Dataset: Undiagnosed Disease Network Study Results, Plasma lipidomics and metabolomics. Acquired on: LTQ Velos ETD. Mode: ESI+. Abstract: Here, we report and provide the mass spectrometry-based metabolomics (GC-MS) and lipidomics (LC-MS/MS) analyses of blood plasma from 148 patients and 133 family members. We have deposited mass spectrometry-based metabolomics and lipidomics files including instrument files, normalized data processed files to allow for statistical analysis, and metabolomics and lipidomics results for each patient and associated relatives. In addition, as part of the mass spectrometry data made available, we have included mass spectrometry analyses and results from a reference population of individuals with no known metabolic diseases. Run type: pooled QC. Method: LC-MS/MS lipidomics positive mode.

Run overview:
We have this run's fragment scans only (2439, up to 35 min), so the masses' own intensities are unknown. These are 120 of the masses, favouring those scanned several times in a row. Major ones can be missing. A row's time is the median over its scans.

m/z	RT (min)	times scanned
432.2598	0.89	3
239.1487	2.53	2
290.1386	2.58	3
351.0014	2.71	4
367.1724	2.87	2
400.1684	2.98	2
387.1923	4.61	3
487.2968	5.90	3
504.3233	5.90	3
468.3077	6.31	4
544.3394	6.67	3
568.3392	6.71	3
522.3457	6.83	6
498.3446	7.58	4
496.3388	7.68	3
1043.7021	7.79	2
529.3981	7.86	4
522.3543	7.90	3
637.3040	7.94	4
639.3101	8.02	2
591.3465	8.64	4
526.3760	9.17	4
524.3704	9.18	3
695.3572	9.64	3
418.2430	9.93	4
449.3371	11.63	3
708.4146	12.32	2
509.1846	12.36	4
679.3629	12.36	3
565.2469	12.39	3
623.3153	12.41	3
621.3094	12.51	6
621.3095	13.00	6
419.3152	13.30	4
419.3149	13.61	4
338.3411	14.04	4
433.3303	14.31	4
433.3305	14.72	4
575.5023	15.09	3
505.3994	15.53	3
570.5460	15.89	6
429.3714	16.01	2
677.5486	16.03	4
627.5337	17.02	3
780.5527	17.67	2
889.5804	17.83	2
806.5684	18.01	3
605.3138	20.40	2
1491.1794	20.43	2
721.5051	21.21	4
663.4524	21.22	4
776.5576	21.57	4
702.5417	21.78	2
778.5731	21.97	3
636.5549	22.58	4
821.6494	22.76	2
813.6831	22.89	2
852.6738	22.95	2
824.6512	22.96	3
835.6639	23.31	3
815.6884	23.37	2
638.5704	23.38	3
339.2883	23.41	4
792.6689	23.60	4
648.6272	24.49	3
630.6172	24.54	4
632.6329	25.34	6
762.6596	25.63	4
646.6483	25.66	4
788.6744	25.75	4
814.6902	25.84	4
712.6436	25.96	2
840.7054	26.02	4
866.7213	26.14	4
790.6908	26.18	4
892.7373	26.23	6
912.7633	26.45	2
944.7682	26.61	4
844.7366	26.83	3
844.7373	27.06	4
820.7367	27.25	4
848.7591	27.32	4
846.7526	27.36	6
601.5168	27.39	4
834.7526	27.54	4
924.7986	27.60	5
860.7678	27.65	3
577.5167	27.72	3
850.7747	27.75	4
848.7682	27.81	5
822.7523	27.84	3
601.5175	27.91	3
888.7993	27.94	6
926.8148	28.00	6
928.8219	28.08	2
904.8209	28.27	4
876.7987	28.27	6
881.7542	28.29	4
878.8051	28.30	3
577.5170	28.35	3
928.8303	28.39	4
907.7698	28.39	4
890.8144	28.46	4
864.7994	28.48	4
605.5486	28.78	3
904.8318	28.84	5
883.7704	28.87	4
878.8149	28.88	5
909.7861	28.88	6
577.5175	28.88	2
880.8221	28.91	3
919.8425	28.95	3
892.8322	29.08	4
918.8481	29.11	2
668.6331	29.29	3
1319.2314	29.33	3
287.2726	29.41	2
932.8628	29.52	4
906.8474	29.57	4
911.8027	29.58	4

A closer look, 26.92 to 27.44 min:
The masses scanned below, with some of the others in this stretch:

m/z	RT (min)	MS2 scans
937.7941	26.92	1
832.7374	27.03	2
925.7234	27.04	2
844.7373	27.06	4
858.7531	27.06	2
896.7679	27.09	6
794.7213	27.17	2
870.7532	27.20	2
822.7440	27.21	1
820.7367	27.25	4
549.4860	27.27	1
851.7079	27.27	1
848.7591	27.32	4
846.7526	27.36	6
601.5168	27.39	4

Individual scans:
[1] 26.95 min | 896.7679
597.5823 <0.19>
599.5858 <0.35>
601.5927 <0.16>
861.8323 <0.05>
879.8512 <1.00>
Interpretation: The ion is C57H102NO6+. A better scan would help confirm this. Some main peaks are unassigned, so the spectrum may be mixed.

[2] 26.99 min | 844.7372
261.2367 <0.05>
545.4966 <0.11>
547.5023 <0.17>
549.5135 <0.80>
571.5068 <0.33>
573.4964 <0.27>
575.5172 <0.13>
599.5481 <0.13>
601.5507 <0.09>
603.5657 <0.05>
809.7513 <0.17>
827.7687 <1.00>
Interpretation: Tentative composition C53H98NO6+.

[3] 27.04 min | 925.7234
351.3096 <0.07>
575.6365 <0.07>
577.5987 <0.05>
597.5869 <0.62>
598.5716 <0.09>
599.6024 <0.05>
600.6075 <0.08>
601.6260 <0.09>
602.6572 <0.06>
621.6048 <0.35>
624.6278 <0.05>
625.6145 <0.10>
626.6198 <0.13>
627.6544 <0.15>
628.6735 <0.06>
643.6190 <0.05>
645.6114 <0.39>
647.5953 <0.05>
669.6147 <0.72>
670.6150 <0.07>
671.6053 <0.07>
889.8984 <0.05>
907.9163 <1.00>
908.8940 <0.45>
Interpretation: The ion is C59H98NaO6+. A better scan would help confirm this.

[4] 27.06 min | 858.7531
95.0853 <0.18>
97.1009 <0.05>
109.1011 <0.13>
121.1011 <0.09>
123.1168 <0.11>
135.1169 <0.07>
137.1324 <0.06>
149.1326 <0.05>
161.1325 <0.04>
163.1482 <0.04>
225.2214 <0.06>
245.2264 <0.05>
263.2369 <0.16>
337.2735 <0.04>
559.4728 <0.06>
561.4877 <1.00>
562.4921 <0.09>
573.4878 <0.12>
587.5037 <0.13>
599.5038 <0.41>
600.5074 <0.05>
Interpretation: Lipid: TG 51:4 (C54H96O6, [M+NH4]+). Sum composition; the individual chains are not resolved.
Peak assignments: 95.0853 C7H11+; 97.1009 C7H13+; 109.1011 C8H13+; 121.1011 C9H13+; 123.1168 C9H15+; 135.1169 C10H15+; 137.1324 C10H17+; 149.1326 C11H17+; 161.1325 C12H17+; 163.1482 C12H19+; 225.2214 C15H29O+; 245.2264 C18H29+; 263.2369 C18H31O+; 337.2735 C21H37O3+; 559.4728 C36H63O4+; 561.4877 C36H65O4+; 573.4878 C37H65O4+; 587.5037 C38H67O4+; 599.5038 C39H67O4+

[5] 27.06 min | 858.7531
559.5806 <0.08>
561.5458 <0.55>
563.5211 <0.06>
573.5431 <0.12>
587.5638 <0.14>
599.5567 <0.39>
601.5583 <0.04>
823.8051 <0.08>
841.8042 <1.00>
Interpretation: Tentative composition C54H100NO6+. A better scan would help confirm this.

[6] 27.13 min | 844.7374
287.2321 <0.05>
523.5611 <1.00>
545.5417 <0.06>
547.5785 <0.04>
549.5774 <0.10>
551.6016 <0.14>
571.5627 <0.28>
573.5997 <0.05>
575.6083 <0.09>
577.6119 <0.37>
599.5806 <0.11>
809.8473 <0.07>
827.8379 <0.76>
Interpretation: Tentative composition C53H98NO6+.

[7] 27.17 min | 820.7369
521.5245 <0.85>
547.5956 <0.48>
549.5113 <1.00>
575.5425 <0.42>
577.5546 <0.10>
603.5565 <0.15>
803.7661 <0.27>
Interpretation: The ion is C51H98NO6+. A better scan would help confirm this.

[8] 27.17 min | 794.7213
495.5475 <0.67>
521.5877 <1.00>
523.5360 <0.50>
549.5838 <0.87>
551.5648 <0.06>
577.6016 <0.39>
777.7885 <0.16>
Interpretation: The ion is C49H96NO6+. A better scan would help confirm this. (p = 0.96).
Peak assignments: 495.5475 C34H71O+

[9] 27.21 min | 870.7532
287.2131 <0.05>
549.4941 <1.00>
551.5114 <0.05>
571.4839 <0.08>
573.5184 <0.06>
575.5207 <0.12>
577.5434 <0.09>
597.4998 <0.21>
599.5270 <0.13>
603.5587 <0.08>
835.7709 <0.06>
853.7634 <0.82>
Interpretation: The ion is C55H100NO6+.

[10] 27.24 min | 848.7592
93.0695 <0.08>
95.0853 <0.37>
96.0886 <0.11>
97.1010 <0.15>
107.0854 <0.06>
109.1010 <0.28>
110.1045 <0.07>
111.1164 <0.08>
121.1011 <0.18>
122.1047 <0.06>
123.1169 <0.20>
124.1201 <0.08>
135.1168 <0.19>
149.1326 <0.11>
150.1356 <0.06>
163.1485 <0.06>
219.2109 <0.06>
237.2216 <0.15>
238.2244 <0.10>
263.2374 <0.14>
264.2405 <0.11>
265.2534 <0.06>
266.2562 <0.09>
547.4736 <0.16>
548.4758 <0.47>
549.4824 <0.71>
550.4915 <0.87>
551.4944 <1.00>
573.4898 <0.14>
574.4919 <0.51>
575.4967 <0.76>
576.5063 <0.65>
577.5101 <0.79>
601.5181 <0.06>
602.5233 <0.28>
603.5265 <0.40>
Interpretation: The ion is C53H100NO6+. What was isolated is the M+2 isotope of that ion.

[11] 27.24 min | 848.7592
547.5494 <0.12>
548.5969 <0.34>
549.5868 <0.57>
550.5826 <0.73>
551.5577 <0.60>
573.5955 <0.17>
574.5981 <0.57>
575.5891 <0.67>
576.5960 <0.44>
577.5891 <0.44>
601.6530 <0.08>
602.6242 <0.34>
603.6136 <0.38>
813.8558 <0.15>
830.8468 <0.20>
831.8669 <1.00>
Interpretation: Tentative composition C53H100NO6+. What was isolated is the M+2 isotope of that ion.

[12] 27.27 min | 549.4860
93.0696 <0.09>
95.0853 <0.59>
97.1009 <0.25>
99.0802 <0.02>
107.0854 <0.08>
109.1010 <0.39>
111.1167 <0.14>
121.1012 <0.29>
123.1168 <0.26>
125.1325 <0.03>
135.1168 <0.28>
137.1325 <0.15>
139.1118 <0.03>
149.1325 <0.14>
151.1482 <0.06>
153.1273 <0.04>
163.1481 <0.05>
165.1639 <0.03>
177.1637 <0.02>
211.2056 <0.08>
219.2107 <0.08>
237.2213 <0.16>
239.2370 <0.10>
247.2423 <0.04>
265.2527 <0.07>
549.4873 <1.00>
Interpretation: The ion is C35H65O4+. (p = 0.99). Likely class: Glycerolipids.
Peak assignments: 93.0696 C7H9+; 95.0853 C7H11+; 97.1009 C7H13+; 99.0802 C6H11O+; 107.0854 C8H11+; 109.1010 C8H13+; 111.1167 C8H15+; 121.1012 C9H13+; 123.1168 C9H15+; 125.1325 C9H17+; 135.1168 C10H15+; 137.1325 C10H17+; 139.1118 C9H15O+; 149.1325 C11H17+; 151.1482 C11H19+; 153.1273 C10H17O+; 163.1481 C12H19+; 165.1639 C12H21+; 177.1637 C13H21+; 211.2056 C14H27O+; 219.2107 C16H27+; 237.2213 C16H29O+; 239.2370 C16H31O+; 247.2423 C18H31+; 265.2527 C18H33O+; 549.4873 C35H65O4+ (precursor)

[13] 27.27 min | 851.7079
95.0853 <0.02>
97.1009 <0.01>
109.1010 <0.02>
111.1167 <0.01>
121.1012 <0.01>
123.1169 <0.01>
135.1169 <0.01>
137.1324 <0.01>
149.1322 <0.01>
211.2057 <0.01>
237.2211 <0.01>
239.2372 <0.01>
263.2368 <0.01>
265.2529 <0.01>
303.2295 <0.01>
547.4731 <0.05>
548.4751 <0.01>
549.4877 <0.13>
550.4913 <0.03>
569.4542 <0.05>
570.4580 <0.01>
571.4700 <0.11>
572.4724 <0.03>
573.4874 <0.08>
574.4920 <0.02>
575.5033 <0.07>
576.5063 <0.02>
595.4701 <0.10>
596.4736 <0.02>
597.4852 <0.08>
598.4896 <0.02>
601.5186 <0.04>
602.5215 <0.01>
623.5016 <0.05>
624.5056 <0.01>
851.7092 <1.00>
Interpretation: Likely formula C53H96O6 ([M+Na]+, ion C53H96NaO6+). (p = 0.93). Likely class: Glycerolipids.
Peak assignments: 95.0853 C7H11+; 97.1009 C7H13+; 109.1010 C8H13+; 111.1167 C8H15+; 121.1012 C9H13+; 123.1169 C9H15+; 135.1169 C10H15+; 137.1324 C10H17+; 149.1322 C11H17+; 211.2057 C14H27O+; 237.2211 C16H29O+; 239.2372 C16H31O+; 263.2368 C18H31O+; 265.2529 C18H33O+; 303.2295 C18H32NaO2+; 547.4731 C35H63O4+; 549.4877 C35H65O4+; 575.5033 C37H67O4+; 595.4701 C37H64NaO4+; 623.5016 C39H68NaO4+; 851.7092 C53H96NaO6+ (precursor)

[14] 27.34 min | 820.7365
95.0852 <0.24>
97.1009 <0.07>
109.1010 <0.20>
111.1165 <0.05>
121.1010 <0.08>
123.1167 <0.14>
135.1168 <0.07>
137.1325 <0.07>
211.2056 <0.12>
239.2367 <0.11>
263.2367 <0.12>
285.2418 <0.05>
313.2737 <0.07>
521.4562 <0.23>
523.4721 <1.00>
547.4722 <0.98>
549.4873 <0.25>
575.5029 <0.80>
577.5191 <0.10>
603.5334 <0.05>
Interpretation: Level 3: TG 48:2 | C51H94O6 | [M+NH4]+.
Peak assignments: 95.0852 C7H11+; 97.1009 C7H13+; 109.1010 C8H13+; 111.1165 C8H15+; 121.1010 C9H13+; 123.1167 C9H15+; 135.1168 C10H15+; 137.1325 C10H17+; 211.2056 C14H27O+; 239.2367 C16H31O+; 263.2367 C18H31O+; 285.2418 C17H33O3+; 313.2737 C19H37O3+; 521.4562 C33H61O4+; 523.4721 C33H63O4+; 547.4722 C35H63O4+; 549.4873 C35H65O4+; 575.5029 C37H67O4+; 577.5191 C37H69O4+; 603.5334 C39H71O4+

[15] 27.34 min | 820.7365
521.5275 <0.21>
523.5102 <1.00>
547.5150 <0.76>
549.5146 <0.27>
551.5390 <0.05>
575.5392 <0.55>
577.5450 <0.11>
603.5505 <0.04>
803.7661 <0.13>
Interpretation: Likely formula C51H94O6 ([M+NH4]+, ion C51H98NO6+). (p = 0.93). Likely class: Glycerolipids. A better scan would help confirm this.
Peak assignments: 521.5275 C35H69O2+; 523.5102 C34H67O3+; 551.5390 C36H71O3+; 575.5392 C38H71O3+

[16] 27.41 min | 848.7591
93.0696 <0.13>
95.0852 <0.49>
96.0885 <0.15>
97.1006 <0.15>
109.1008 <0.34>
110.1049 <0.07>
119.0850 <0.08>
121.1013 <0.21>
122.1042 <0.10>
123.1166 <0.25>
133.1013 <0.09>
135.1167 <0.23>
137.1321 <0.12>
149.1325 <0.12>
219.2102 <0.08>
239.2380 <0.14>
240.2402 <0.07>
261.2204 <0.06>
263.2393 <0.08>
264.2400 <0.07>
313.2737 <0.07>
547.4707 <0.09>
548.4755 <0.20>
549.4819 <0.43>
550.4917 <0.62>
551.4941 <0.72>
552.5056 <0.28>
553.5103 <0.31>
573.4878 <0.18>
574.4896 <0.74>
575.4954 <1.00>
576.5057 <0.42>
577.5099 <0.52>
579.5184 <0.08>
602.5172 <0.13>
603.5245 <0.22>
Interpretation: The ion is C53H100NO6+. What was isolated is the M+2 isotope of that ion.

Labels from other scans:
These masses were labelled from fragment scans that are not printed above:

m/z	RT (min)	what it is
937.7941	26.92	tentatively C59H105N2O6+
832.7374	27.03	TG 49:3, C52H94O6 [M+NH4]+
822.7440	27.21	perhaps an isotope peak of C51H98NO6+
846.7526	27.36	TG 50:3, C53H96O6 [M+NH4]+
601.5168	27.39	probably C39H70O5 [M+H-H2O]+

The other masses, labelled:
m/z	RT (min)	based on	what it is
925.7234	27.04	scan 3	probably C59H98NaO6+
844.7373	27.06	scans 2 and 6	tentatively C53H98NO6+
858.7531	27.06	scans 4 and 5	TG 51:4, C54H96O6 [M+NH4]+
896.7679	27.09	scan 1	probably C57H102NO6+ (the spectrum may be mixed)
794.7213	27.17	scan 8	probably C49H96NO6+
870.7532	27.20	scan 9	probably C55H100NO6+
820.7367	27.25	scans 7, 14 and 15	TG 48:2, C51H94O6 [M+NH4]+
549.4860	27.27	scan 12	C35H65O4+
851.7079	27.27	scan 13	probably C53H96O6 [M+Na]+
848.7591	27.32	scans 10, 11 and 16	perhaps an isotope peak of C53H100NO6+